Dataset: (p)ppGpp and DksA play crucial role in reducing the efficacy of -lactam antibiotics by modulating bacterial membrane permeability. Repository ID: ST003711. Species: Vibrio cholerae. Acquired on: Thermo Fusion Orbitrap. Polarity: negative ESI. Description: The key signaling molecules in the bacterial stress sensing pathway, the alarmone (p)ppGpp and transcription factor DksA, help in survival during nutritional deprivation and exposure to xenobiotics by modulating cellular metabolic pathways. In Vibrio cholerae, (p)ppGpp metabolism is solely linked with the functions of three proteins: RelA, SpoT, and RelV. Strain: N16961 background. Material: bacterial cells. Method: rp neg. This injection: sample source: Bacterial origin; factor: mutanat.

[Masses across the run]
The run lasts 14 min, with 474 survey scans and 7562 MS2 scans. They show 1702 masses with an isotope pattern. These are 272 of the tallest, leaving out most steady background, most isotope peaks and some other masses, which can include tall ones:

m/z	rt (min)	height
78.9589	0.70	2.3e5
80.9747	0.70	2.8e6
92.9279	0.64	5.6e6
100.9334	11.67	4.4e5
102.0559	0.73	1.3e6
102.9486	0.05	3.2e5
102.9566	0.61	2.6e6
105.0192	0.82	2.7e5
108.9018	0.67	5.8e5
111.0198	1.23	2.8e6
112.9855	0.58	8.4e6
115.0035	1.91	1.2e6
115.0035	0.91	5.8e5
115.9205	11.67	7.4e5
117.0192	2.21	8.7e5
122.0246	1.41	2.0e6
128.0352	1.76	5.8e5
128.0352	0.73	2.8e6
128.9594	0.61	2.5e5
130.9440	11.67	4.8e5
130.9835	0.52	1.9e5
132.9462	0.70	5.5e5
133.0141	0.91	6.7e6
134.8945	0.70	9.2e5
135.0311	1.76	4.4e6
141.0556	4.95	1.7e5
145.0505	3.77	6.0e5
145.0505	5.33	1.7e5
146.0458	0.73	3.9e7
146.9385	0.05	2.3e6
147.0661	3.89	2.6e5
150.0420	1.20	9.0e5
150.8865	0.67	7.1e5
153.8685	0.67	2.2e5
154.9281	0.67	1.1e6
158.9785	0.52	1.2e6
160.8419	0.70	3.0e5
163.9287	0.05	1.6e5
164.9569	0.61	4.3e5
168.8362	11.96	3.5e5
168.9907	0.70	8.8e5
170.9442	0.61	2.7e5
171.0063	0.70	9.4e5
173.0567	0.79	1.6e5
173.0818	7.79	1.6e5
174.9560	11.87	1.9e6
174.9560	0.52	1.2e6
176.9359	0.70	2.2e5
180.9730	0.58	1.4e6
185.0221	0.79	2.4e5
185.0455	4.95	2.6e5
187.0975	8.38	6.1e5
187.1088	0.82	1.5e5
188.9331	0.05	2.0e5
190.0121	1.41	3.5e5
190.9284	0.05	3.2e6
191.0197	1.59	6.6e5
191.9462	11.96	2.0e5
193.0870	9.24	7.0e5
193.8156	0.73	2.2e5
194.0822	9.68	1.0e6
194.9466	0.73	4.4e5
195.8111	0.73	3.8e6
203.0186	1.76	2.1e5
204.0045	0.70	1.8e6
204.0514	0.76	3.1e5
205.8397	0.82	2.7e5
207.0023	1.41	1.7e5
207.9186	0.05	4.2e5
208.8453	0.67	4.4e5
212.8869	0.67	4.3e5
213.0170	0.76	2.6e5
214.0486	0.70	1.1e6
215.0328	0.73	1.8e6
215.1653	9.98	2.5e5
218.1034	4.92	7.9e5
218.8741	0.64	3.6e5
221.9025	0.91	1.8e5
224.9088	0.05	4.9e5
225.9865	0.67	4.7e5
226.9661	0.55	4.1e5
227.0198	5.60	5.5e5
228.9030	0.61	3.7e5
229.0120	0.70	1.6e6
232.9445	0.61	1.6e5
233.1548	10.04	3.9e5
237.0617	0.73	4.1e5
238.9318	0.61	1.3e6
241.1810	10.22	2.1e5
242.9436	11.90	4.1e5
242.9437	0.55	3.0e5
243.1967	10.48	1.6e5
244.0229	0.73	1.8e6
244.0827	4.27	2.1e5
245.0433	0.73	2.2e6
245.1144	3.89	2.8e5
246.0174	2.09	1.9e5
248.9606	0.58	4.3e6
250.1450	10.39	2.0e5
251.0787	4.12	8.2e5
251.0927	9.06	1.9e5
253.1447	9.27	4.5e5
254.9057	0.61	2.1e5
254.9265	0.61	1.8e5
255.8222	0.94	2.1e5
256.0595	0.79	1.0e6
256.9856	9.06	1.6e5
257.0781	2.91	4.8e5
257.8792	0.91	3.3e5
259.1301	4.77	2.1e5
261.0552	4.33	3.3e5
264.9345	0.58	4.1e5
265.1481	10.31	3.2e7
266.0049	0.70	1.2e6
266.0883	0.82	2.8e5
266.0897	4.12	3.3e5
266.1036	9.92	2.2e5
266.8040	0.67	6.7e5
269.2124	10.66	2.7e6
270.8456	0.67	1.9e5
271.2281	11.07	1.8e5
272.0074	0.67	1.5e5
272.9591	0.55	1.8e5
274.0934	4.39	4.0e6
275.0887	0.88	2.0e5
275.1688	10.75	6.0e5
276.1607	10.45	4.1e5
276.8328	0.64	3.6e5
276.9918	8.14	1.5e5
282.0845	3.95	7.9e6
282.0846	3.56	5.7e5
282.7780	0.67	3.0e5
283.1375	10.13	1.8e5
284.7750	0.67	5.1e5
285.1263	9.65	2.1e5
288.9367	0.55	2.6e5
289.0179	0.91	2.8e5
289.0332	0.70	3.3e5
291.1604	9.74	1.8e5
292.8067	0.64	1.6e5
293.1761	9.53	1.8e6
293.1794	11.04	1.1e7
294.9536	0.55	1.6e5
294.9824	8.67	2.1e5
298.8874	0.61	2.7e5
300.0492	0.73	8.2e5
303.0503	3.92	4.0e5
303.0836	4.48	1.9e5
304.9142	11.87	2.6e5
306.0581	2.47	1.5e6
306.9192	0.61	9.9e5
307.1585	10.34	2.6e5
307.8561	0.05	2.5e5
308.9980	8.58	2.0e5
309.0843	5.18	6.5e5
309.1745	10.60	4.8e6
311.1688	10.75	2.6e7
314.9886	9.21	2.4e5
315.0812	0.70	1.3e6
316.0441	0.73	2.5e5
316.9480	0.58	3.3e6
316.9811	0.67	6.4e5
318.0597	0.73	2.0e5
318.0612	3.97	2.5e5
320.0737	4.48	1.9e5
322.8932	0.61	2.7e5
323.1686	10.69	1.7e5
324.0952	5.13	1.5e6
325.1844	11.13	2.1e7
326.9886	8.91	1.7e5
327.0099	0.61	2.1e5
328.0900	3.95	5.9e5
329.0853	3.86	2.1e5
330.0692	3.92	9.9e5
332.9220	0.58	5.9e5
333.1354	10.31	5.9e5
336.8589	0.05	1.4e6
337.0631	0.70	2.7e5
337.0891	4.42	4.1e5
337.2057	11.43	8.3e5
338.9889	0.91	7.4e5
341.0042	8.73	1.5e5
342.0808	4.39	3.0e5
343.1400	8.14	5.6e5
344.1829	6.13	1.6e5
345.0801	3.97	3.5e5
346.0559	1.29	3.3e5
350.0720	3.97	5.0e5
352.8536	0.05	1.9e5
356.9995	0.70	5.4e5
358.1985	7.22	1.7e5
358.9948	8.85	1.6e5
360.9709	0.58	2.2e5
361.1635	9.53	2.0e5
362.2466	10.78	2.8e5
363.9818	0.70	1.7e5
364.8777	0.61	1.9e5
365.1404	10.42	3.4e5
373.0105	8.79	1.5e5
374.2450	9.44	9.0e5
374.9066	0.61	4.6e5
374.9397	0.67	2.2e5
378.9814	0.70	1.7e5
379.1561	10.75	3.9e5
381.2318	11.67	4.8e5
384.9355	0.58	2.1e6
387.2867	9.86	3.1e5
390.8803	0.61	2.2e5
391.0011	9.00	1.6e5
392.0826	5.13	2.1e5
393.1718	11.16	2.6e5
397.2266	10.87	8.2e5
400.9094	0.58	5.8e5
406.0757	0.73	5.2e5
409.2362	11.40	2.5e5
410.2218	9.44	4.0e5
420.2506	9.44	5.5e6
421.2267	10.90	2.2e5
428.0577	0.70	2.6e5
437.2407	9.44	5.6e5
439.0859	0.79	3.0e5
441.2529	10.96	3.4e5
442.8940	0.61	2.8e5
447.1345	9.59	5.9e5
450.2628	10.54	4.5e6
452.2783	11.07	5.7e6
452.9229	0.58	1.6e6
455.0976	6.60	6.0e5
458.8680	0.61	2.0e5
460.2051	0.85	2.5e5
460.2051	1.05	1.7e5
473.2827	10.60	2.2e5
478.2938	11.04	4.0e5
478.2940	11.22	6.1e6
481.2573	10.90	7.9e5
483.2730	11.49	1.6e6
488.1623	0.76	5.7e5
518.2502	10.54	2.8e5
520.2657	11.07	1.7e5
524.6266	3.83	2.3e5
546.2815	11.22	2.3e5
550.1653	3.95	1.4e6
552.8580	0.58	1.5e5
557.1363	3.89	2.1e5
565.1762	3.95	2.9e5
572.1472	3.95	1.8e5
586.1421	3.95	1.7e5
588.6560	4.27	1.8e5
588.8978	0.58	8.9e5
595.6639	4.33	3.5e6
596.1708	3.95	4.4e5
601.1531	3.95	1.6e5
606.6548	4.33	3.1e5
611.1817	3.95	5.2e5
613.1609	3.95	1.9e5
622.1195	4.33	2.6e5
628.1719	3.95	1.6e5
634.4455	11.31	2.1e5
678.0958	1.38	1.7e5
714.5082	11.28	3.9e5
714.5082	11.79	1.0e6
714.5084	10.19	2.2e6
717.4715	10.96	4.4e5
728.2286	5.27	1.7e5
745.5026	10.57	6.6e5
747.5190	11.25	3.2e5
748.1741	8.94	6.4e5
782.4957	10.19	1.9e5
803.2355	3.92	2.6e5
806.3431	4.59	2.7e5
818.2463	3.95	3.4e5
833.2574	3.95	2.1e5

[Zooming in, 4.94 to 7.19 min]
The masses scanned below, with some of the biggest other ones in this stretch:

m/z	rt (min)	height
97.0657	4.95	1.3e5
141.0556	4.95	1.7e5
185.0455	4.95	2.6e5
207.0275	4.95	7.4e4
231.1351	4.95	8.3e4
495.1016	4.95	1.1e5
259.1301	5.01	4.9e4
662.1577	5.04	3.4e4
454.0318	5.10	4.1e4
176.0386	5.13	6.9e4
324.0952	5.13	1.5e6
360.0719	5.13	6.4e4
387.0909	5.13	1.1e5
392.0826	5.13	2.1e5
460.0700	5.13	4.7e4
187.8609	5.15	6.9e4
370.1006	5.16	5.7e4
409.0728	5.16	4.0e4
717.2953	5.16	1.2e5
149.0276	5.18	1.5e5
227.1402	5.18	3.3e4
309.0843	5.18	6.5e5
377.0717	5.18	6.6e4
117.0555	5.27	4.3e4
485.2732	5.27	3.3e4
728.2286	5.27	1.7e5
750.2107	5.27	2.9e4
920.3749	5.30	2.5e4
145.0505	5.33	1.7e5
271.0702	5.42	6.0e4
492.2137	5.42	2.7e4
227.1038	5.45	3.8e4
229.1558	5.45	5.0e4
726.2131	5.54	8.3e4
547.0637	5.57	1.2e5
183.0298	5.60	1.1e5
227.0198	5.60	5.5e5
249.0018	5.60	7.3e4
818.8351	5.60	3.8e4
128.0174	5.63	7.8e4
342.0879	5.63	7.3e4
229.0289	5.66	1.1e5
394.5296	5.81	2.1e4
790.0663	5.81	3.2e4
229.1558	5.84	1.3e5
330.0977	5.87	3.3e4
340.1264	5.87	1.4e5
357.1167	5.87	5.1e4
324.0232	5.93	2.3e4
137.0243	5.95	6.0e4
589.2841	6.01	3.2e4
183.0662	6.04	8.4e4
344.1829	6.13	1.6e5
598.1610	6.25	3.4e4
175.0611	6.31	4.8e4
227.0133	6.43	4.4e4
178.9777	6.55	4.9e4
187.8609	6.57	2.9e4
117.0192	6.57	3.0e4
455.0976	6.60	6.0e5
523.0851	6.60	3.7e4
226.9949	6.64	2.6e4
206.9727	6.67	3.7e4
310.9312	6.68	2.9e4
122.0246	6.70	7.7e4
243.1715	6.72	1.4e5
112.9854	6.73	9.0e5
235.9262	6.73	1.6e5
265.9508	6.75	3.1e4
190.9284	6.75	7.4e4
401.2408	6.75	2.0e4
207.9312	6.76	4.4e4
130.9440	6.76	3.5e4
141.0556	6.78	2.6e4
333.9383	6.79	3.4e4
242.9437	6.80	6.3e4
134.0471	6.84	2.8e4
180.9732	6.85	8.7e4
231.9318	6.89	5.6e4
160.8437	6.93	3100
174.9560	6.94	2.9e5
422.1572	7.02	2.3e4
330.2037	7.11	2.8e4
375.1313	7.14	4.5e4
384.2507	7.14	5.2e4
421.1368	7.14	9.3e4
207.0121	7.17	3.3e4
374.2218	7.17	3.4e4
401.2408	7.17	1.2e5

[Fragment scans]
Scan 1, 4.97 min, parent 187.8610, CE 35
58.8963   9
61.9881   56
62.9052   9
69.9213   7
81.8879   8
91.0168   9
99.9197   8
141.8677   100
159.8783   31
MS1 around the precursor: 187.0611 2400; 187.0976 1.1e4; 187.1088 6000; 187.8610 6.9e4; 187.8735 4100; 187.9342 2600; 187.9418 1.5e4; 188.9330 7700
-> Reads as inorganic or metal-containing ion. A better scan would help confirm this. Estimated probability 0.78.

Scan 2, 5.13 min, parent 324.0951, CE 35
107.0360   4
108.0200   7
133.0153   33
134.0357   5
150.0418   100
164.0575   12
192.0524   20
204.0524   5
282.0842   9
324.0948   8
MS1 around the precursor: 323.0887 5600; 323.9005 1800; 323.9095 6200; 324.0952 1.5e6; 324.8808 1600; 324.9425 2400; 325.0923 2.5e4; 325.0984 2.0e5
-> Ion formula C12H14N5O6-; adduct and structure open. Estimated probability 1.00. Class: Purine nucleosides.
Peak assignments:
  108.0200 C4H2N3O-
  134.0357 C6H4N3O- (C6H10N2O5 lost)
  150.0418 C5H4N5O- (C7H10O5 lost)
  164.0575 C6H6N5O- (C6H8O5 lost)
  192.0524 C7H6N5O2- (C5H8O4 lost)
  204.0524 C8H6N5O2- (C4H8O4 lost)
  282.0842 C10H12N5O5- (C2H2O lost)
  324.0948 C12H14N5O6- (precursor)

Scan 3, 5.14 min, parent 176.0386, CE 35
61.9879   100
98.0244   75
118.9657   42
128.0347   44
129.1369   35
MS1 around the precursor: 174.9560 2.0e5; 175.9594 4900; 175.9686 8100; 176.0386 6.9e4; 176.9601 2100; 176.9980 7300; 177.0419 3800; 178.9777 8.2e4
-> Ion formula C6H10NO3S-; adduct and structure open. Estimated probability 0.92.
Peak assignments:
  98.0244 C4H4NO2- (C2H6OS lost)
  128.0347 C5H6NO3- (CH4S lost)

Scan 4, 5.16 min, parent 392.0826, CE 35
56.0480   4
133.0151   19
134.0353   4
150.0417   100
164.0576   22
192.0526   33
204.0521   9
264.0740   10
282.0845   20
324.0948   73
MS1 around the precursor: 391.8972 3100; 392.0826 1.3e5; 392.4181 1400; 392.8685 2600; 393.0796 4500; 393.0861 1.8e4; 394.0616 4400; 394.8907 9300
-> Appears at about the same time as scan 2, and the two masses fit one molecule, C12H15N5O6, as [M-H]- there and [M-H+HCOONa]- here. That would make the ion C13H15N5NaO8-.
Peak assignments:
  134.0353 C6H4N3O-
  150.0417 C5H4N5O-
  164.0576 C6H6N5O-
  192.0526 C7H6N5O2-
  264.0740 C10H10N5O4- (C3H5NaO4 lost)
  282.0845 C10H12N5O5- (C3H3NaO3 lost)
  324.0948 C12H14N5O6- (CHNaO2 lost)

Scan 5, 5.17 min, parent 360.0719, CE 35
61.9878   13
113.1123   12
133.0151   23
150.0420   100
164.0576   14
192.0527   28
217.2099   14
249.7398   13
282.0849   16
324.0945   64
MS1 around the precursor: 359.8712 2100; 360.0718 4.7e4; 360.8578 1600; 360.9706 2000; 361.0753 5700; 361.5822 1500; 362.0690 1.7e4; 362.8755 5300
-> Appears at about the same time as scan 2, and together they fit one molecule, C12H15N5O6, as [M-H]- there and [M+Cl]- here. That would make the ion C12H15ClN5O6-.
Peak assignments:
  150.0420 C5H4N5O-
  164.0576 C6H6N5O- (C6H9ClO5 lost)
  192.0527 C7H6N5O2- (C5H9ClO4 lost)
  282.0849 C10H12N5O5- (C2H3ClO lost)
  324.0945 C12H14N5O6- (HCl lost)

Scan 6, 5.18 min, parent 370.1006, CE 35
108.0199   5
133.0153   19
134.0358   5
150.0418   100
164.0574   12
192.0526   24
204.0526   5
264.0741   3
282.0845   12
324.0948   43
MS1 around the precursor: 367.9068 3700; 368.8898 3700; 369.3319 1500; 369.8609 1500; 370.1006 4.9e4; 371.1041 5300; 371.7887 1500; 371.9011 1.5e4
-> Appears at about the same time as scan 2, and together they fit one molecule, C12H15N5O6, as [M-H]- there and [M+HCOO]- here. The ion is then C13H16N5O8-.
Peak assignments:
  108.0199 C4H2N3O-
  134.0358 C6H4N3O-
  150.0418 C5H4N5O-
  164.0574 C6H6N5O-
  192.0526 C7H6N5O2- (C6H10O6 lost)
  204.0526 C8H6N5O2- (C5H10O6 lost)
  282.0845 C10H12N5O5- (C3H4O3 lost)
  324.0948 C12H14N5O6- (CH2O2 lost)

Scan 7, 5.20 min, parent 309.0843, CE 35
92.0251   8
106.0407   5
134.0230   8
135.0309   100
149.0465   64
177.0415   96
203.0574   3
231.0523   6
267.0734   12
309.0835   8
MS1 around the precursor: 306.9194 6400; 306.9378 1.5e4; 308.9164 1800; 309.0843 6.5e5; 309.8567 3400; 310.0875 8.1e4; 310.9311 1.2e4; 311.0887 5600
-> Ion C12H13N4O6-, likely [M-H]- of C12H14N4O6; structure open. Estimated probability 1.00.
Peak assignments:
  92.0251 C4H2N3-
  106.0407 C5H4N3-
  135.0309 C5H3N4O- (C7H10O5 lost)
  149.0465 C6H5N4O- (C6H8O5 lost)
  177.0415 C7H5N4O2- (C5H8O4 lost)
  231.0523 C10H7N4O3- (C2H6O3 lost)
  267.0734 C10H11N4O5- (C2H2O lost)
  309.0835 C12H13N4O6- (precursor)
Structure candidates for C12H14N4O6 [M-H]-, most likely first:
  0.22 CC(=O)OCC1OC(n2cnc3c(=O)[nH]cnc32)C(O)C1O
  0.78 none of these

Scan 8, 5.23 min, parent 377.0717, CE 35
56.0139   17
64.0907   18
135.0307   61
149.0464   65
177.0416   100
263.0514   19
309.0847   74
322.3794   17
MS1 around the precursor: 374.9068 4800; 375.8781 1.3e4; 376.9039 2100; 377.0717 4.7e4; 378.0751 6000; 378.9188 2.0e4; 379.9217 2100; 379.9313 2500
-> Elutes with scan 7, and together they fit one molecule, C12H14N4O6, as [M-H]- there and [M-H+HCOONa]- here. So this ion is probably C13H14N4NaO8-.
Peak assignments:
  56.0139 C2H2NO-
  149.0464 C6H5N4O-
  177.0416 C7H5N4O2-
  263.0514 C8H11N2O8- (C5H3N2Na lost)
  309.0847 C12H13N4O6- (CHNaO2 lost)

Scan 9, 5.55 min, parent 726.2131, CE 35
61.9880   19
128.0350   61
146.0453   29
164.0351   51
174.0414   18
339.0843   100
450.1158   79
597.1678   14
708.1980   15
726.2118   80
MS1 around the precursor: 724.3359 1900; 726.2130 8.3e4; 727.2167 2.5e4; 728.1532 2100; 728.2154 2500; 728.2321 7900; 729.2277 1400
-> Ion formula C30H32N9O13-; adduct and structure open. Estimated probability 0.96. Class: Carboxylic acids and derivatives.
Peak assignments:
  128.0350 C5H6NO3-
  146.0453 C5H8NO4-
  164.0351 C8H6NO3-
  339.0843 C15H11N6O4-
  597.1678 C25H25N8O10- (C5H7NO3 lost)
  726.2118 C30H32N9O13- (precursor)

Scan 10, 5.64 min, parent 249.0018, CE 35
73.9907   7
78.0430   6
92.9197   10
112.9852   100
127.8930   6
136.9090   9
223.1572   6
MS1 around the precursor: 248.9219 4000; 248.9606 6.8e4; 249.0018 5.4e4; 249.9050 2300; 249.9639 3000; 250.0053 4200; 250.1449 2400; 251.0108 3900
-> Ion C9H6NaO7-, likely [M+Na-2H]- of C9H8O7; structure open. Another ion of the same compound would help confirm this. Estimated probability 0.90.
Peak assignments:
  112.9852 C2H2NaO4- (C7H4O3 lost)

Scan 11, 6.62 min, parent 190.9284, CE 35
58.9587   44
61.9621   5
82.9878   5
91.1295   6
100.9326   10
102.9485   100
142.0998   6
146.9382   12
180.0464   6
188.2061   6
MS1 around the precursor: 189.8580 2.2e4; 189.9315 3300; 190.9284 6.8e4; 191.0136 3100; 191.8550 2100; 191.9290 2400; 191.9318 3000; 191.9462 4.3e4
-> Reads as inorganic or metal-containing ion. Estimated probability 0.80.

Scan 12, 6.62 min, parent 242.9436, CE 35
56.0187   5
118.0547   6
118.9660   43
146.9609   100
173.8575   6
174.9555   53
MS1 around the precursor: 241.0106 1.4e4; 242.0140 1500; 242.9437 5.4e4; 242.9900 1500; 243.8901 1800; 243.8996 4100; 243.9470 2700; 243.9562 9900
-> Reads as inorganic or metal-containing ion. A better scan would help confirm this. Estimated probability 0.78.

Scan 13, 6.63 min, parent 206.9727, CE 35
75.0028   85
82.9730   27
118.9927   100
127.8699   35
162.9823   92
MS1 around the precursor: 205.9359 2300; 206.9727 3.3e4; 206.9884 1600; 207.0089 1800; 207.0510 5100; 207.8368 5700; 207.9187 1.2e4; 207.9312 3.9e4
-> Reads as inorganic or metal-containing ion. A better scan would help confirm this. Estimated probability 0.78.

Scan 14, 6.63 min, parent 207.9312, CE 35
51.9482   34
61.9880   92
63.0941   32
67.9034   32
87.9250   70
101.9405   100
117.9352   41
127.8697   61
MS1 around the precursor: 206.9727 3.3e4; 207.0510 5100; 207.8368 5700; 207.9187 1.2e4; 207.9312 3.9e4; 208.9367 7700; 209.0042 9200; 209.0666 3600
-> Reads as inorganic or metal-containing ion. Estimated probability 0.80.

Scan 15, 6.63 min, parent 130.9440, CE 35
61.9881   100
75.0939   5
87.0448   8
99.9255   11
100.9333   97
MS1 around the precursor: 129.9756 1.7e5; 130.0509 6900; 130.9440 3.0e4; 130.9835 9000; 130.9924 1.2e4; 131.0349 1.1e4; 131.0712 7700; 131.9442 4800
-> Reads as inorganic or metal-containing ion. Estimated probability 0.80. The spectrum may be mixed.

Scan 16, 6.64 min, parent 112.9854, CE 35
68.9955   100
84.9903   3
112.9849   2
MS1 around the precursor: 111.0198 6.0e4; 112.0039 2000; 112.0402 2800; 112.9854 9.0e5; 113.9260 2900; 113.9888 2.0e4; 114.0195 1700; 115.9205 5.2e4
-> Ion formula probably C2F3O2-. Estimated probability 0.62. Class: Carboxylic acids and derivatives.
Peak assignments:
  68.9955 CF3- (CO2 lost)
  112.9849 C2F3O2- (precursor)
Structure candidates for C2HF3O2 [M-H]-, most likely first:
  0.50 Trifluoroacetic acid, O=C(O)C(F)(F)F
  0.50 none of these

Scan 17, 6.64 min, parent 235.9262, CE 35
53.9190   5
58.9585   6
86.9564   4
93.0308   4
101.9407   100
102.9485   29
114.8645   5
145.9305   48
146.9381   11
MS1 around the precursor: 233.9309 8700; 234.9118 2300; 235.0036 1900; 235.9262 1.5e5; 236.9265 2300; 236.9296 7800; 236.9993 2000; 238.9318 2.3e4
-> Reads as inorganic or metal-containing ion. Estimated probability 0.80.

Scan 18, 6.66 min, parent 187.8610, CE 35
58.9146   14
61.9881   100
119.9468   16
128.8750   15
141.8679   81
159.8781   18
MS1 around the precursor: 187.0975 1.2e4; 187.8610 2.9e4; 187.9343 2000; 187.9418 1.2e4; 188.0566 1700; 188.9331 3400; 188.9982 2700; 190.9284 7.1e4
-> Reads as inorganic or metal-containing ion. Estimated probability 0.80.

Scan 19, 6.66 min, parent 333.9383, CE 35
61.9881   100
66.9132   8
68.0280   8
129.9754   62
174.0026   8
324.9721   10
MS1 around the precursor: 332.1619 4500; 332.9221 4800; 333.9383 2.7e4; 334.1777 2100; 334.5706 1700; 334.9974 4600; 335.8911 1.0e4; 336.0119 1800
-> Probably not a sample metabolite as such: salt cluster ion, C4NO7F6Na2-. Estimated probability 0.96.

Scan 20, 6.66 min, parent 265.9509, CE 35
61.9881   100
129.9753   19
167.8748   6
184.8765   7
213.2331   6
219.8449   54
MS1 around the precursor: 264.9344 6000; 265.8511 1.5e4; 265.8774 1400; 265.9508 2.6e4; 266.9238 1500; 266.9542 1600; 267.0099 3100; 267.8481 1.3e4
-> Probably not a sample metabolite as such: salt cluster ion, C3H3NO9Na3-. Estimated probability 0.97.

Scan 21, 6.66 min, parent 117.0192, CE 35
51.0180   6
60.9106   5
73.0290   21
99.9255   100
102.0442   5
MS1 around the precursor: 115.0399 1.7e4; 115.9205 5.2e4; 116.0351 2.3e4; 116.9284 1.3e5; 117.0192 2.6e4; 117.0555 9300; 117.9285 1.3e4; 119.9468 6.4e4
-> Ion formula C4H5O4-; adduct and structure open. Some main peaks are unassigned, so the spectrum may be mixed. The spectrum may be mixed.

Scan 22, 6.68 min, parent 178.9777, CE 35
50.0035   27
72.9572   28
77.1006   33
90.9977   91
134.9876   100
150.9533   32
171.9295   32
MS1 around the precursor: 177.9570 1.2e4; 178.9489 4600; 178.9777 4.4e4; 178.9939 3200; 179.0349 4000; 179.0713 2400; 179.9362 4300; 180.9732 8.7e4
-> Reads as inorganic or metal-containing ion. A better scan would help confirm this. Estimated probability 0.78.

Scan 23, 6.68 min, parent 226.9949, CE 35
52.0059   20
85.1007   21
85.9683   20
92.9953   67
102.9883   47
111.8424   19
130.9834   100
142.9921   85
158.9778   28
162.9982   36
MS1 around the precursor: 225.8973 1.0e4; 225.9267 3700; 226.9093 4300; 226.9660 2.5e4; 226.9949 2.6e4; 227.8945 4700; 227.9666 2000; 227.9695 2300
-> Ion formula probably C5H2F7O2-. This spectrum alone may not be enough to confirm it. Some main peaks are unassigned, so the spectrum may be mixed. The spectrum may be mixed.

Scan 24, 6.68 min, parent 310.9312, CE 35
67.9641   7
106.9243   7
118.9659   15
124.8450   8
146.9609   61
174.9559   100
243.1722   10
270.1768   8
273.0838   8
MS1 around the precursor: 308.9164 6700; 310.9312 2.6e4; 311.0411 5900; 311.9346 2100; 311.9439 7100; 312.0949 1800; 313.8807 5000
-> Reads as inorganic or metal-containing ion. Estimated probability 0.80.

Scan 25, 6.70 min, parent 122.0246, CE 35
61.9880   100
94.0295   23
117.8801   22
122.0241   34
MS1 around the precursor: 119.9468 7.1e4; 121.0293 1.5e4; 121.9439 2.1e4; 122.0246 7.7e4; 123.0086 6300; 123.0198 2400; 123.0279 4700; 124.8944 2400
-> Ion formula probably C6H4NO2-. A better scan would help confirm this. Some main peaks are unassigned, so the spectrum may be mixed.

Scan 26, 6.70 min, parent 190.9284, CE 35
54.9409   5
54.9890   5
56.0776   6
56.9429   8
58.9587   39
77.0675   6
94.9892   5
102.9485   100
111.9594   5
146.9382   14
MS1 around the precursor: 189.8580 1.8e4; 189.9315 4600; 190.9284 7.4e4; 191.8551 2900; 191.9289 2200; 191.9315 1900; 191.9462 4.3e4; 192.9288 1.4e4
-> Reads as inorganic or metal-containing ion. Estimated probability 0.80.

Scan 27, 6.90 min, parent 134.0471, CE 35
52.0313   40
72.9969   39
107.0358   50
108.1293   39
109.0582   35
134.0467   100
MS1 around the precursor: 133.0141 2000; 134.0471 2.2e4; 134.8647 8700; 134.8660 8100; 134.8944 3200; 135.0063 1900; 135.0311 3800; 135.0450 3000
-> Ion formula probably C5H4N5-.

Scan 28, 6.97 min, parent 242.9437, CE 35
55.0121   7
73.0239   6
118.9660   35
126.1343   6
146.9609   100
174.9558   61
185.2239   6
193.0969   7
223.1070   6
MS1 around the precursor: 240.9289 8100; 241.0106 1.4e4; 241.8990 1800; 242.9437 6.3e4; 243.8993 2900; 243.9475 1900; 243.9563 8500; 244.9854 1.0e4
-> Reads as inorganic or metal-containing ion. A better scan would help confirm this. Estimated probability 0.78.

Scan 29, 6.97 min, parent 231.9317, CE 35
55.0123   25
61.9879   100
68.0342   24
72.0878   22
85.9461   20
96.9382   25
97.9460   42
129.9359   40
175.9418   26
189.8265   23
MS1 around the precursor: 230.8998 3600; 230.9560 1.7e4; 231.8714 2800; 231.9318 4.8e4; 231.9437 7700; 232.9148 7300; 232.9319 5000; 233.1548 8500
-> Reads as inorganic or metal-containing ion. Estimated probability 0.80.

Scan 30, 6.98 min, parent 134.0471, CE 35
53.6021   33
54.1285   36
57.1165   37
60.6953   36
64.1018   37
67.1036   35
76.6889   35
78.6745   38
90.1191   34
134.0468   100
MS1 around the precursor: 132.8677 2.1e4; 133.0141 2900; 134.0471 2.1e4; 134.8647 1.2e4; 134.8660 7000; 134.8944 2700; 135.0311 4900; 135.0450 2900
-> Ion formula probably C5H4N5-. A better scan would help confirm this. Some main peaks are unassigned, so the spectrum may be mixed.

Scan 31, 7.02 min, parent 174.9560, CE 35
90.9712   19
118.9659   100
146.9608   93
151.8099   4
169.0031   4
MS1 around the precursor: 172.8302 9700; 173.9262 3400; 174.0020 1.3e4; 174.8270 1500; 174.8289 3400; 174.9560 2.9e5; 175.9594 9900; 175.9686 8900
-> Probably not a sample metabolite as such: calcium adduct ion, CaC3H3O6-. Estimated probability 0.89.

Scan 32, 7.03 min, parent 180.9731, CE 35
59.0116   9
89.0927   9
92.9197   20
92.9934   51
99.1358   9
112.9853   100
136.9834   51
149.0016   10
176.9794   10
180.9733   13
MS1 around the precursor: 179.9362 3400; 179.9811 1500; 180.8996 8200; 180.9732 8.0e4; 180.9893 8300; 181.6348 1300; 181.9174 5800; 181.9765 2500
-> Likely Trifluoroacetic acid, O=C(O)C(F)(F)F (C2HF3O2, [M-H+HCOONa]-). Estimated probability 0.75. Class: Carboxylic acids and derivatives. Another ion of the same compound would help confirm this.
Peak assignments:
  112.9853 C2F3O2- (CHNaO2 lost)
  136.9834 C2HF3NaO2- (CO2 lost)
  180.9733 C3HF3NaO4- (precursor)

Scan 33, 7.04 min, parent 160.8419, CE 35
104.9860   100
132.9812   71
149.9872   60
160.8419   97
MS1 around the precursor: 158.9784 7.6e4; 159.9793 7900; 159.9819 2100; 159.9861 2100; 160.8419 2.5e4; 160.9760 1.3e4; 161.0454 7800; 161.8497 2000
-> Reads as inorganic or metal-containing ion. A better scan would help confirm this. Estimated probability 0.78.

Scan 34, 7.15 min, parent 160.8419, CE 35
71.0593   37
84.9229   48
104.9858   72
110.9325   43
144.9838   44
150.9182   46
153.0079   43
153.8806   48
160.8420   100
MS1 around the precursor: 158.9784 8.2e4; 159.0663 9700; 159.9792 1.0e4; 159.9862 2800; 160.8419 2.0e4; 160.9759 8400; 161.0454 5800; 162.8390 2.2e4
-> Reads as inorganic or metal-containing ion. A better scan would help confirm this. Estimated probability 0.69.

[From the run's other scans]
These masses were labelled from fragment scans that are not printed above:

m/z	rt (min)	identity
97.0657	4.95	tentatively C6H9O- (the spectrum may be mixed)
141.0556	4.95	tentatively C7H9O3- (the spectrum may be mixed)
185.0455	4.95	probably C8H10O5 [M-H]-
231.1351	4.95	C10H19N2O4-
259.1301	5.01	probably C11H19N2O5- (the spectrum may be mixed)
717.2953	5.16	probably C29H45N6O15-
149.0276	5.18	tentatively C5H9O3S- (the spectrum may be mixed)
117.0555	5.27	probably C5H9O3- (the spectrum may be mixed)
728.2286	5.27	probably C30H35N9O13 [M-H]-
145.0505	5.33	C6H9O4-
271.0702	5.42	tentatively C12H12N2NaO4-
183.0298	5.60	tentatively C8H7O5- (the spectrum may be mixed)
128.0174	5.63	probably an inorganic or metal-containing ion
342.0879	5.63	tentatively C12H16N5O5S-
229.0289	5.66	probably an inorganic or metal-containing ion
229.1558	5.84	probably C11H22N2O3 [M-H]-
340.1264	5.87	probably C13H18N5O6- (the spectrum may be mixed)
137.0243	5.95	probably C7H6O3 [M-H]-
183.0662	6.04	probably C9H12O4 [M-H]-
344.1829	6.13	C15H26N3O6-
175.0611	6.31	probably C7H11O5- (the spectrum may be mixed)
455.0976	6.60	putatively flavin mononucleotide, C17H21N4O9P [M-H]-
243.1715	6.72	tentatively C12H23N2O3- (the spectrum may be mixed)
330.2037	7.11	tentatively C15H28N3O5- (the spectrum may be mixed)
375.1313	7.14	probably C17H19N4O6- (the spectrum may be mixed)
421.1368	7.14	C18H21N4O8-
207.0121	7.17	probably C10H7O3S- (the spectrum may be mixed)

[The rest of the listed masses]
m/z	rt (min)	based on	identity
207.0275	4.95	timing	probably [M+Na-2H]- of the molecule that gives 185.0455 (C8H10O5)
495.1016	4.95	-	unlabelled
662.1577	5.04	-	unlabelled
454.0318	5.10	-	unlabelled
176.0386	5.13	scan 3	C6H10NO3S-
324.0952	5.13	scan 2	C12H14N5O6-, which with 370.1006, 360.0719, 387.0909 and 392.0826 fits [M-H]- of C12H15N5O6
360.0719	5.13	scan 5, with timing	probably [M+Cl]- of the molecule that gives 324.0952 (C12H15N5O6)
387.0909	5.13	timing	probably [M+NO3]- of the molecule that gives 324.0952 (C12H15N5O6)
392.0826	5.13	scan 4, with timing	probably [M-H+HCOONa]- of the molecule that gives 324.0952 (C12H15N5O6)
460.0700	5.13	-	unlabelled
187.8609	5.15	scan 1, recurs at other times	probably an inorganic or metal-containing ion (perhaps background, or a peak's tail)
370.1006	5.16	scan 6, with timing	probably [M+HCOO]- of the molecule that gives 324.0952 (C12H15N5O6)
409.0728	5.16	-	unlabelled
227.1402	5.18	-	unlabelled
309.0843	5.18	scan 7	probably C12H14N4O6 [M-H]-
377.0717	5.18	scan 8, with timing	probably [M-H+HCOONa]- of the molecule that gives 309.0843 (C12H14N4O6)
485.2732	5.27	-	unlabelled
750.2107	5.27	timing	probably [M+Na-2H]- of the molecule that gives 728.2286 (C30H35N9O13)
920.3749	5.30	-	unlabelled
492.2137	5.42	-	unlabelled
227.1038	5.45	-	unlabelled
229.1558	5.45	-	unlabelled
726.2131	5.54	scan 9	C30H32N9O13-
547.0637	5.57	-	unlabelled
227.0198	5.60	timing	probably [M-H]- of the molecule that gives 249.0018 (C9H8O7)
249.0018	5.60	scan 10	probably C9H8O7 [M+Na-2H]-
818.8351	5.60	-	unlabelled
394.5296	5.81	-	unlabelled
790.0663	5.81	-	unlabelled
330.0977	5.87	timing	probably [M+Cl]- of the molecule that gives 340.1264 (C12H17N5O4)
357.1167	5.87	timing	probably [M+NO3]- of the molecule that gives 340.1264 (C12H17N5O4)
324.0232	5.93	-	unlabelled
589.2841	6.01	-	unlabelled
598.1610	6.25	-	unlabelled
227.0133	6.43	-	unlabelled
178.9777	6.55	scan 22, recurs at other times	probably an inorganic or metal-containing ion (perhaps background, or a peak's tail)
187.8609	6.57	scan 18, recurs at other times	probably an inorganic or metal-containing ion (perhaps background, or a peak's tail)
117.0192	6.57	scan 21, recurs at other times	probably C4H5O4- (the spectrum may be mixed) (perhaps background, or a peak's tail)
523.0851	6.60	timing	probably [M-H+HCOONa]- of the molecule that gives 455.0976 (putatively flavin mononucleotide)
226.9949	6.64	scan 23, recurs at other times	tentatively C5H2F7O2- (the spectrum may be mixed) (perhaps background, or a peak's tail)
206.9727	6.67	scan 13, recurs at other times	probably an inorganic or metal-containing ion (perhaps background, or a peak's tail)
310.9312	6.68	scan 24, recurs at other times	probably an inorganic or metal-containing ion (perhaps background, or a peak's tail)
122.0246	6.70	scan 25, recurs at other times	tentatively C6H4NO2- (the spectrum may be mixed) (perhaps background, or a peak's tail)
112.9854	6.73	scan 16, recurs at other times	tentatively C2F3O2- (perhaps background, or a peak's tail)
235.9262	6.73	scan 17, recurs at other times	probably an inorganic or metal-containing ion (perhaps background, or a peak's tail)
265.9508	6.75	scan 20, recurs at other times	probably a salt cluster ion (perhaps background, or a peak's tail)
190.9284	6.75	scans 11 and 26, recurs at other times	probably an inorganic or metal-containing ion (perhaps background, or a peak's tail)
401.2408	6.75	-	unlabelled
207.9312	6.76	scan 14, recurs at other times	probably an inorganic or metal-containing ion (perhaps background, or a peak's tail)
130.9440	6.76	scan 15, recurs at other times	probably an inorganic or metal-containing ion (perhaps background, or a peak's tail)
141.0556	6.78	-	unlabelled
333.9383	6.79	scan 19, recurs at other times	probably a salt cluster ion (perhaps background, or a peak's tail)
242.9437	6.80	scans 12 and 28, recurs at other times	probably an inorganic or metal-containing ion (perhaps background, or a peak's tail)
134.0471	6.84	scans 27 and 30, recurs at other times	tentatively C5H4N5- (perhaps background, or a peak's tail)
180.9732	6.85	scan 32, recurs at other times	likely Trifluoroacetic acid, C2HF3O2 [M-H+HCOONa]-, usually a lab contaminant (perhaps background, or a peak's tail)
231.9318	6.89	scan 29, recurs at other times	probably an inorganic or metal-containing ion (perhaps background, or a peak's tail)
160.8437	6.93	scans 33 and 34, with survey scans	probably an isotope peak of 158.8466
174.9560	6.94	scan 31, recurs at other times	probably a calcium adduct ion (perhaps background, or a peak's tail)
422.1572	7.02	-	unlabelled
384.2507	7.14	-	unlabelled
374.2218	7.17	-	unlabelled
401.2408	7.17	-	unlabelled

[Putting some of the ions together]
- At 4.95 min, 2 masses probably come from one molecule, C8H10O5: 185.0455 [M-H]- and 207.0275 [M+Na-2H]-.
- At 5.13 min, 5 masses probably come from one molecule, C12H15N5O6: 324.0952 [M-H]-, 370.1006 [M+HCOO]-, 360.0719 [M+Cl]-, 387.0909 [M+NO3]- and 392.0826 [M-H+HCOONa]-.
- At 5.18 min, 2 masses probably come from one molecule, C12H14N4O6: 309.0843 [M-H]- and 377.0717 [M-H+HCOONa]-.
- At 5.27 min, 2 masses probably come from one molecule, C30H35N9O13: 728.2286 [M-H]- and 750.2107 [M+Na-2H]-.
- At 5.60 min, 2 masses probably come from one molecule, C9H8O7: 249.0018 [M+Na-2H]- and 227.0198 [M-H]-.
- At 5.87 min, 3 masses probably come from one molecule, C12H17N5O4: 340.1264 [M+HCOO]-, 330.0977 [M+Cl]- and 357.1167 [M+NO3]-.
- At 6.60 min, 2 masses probably come from one molecule, putatively flavin mononucleotide (C17H21N4O9P): 455.0976 [M-H]- and 523.0851 [M-H+HCOONa]-.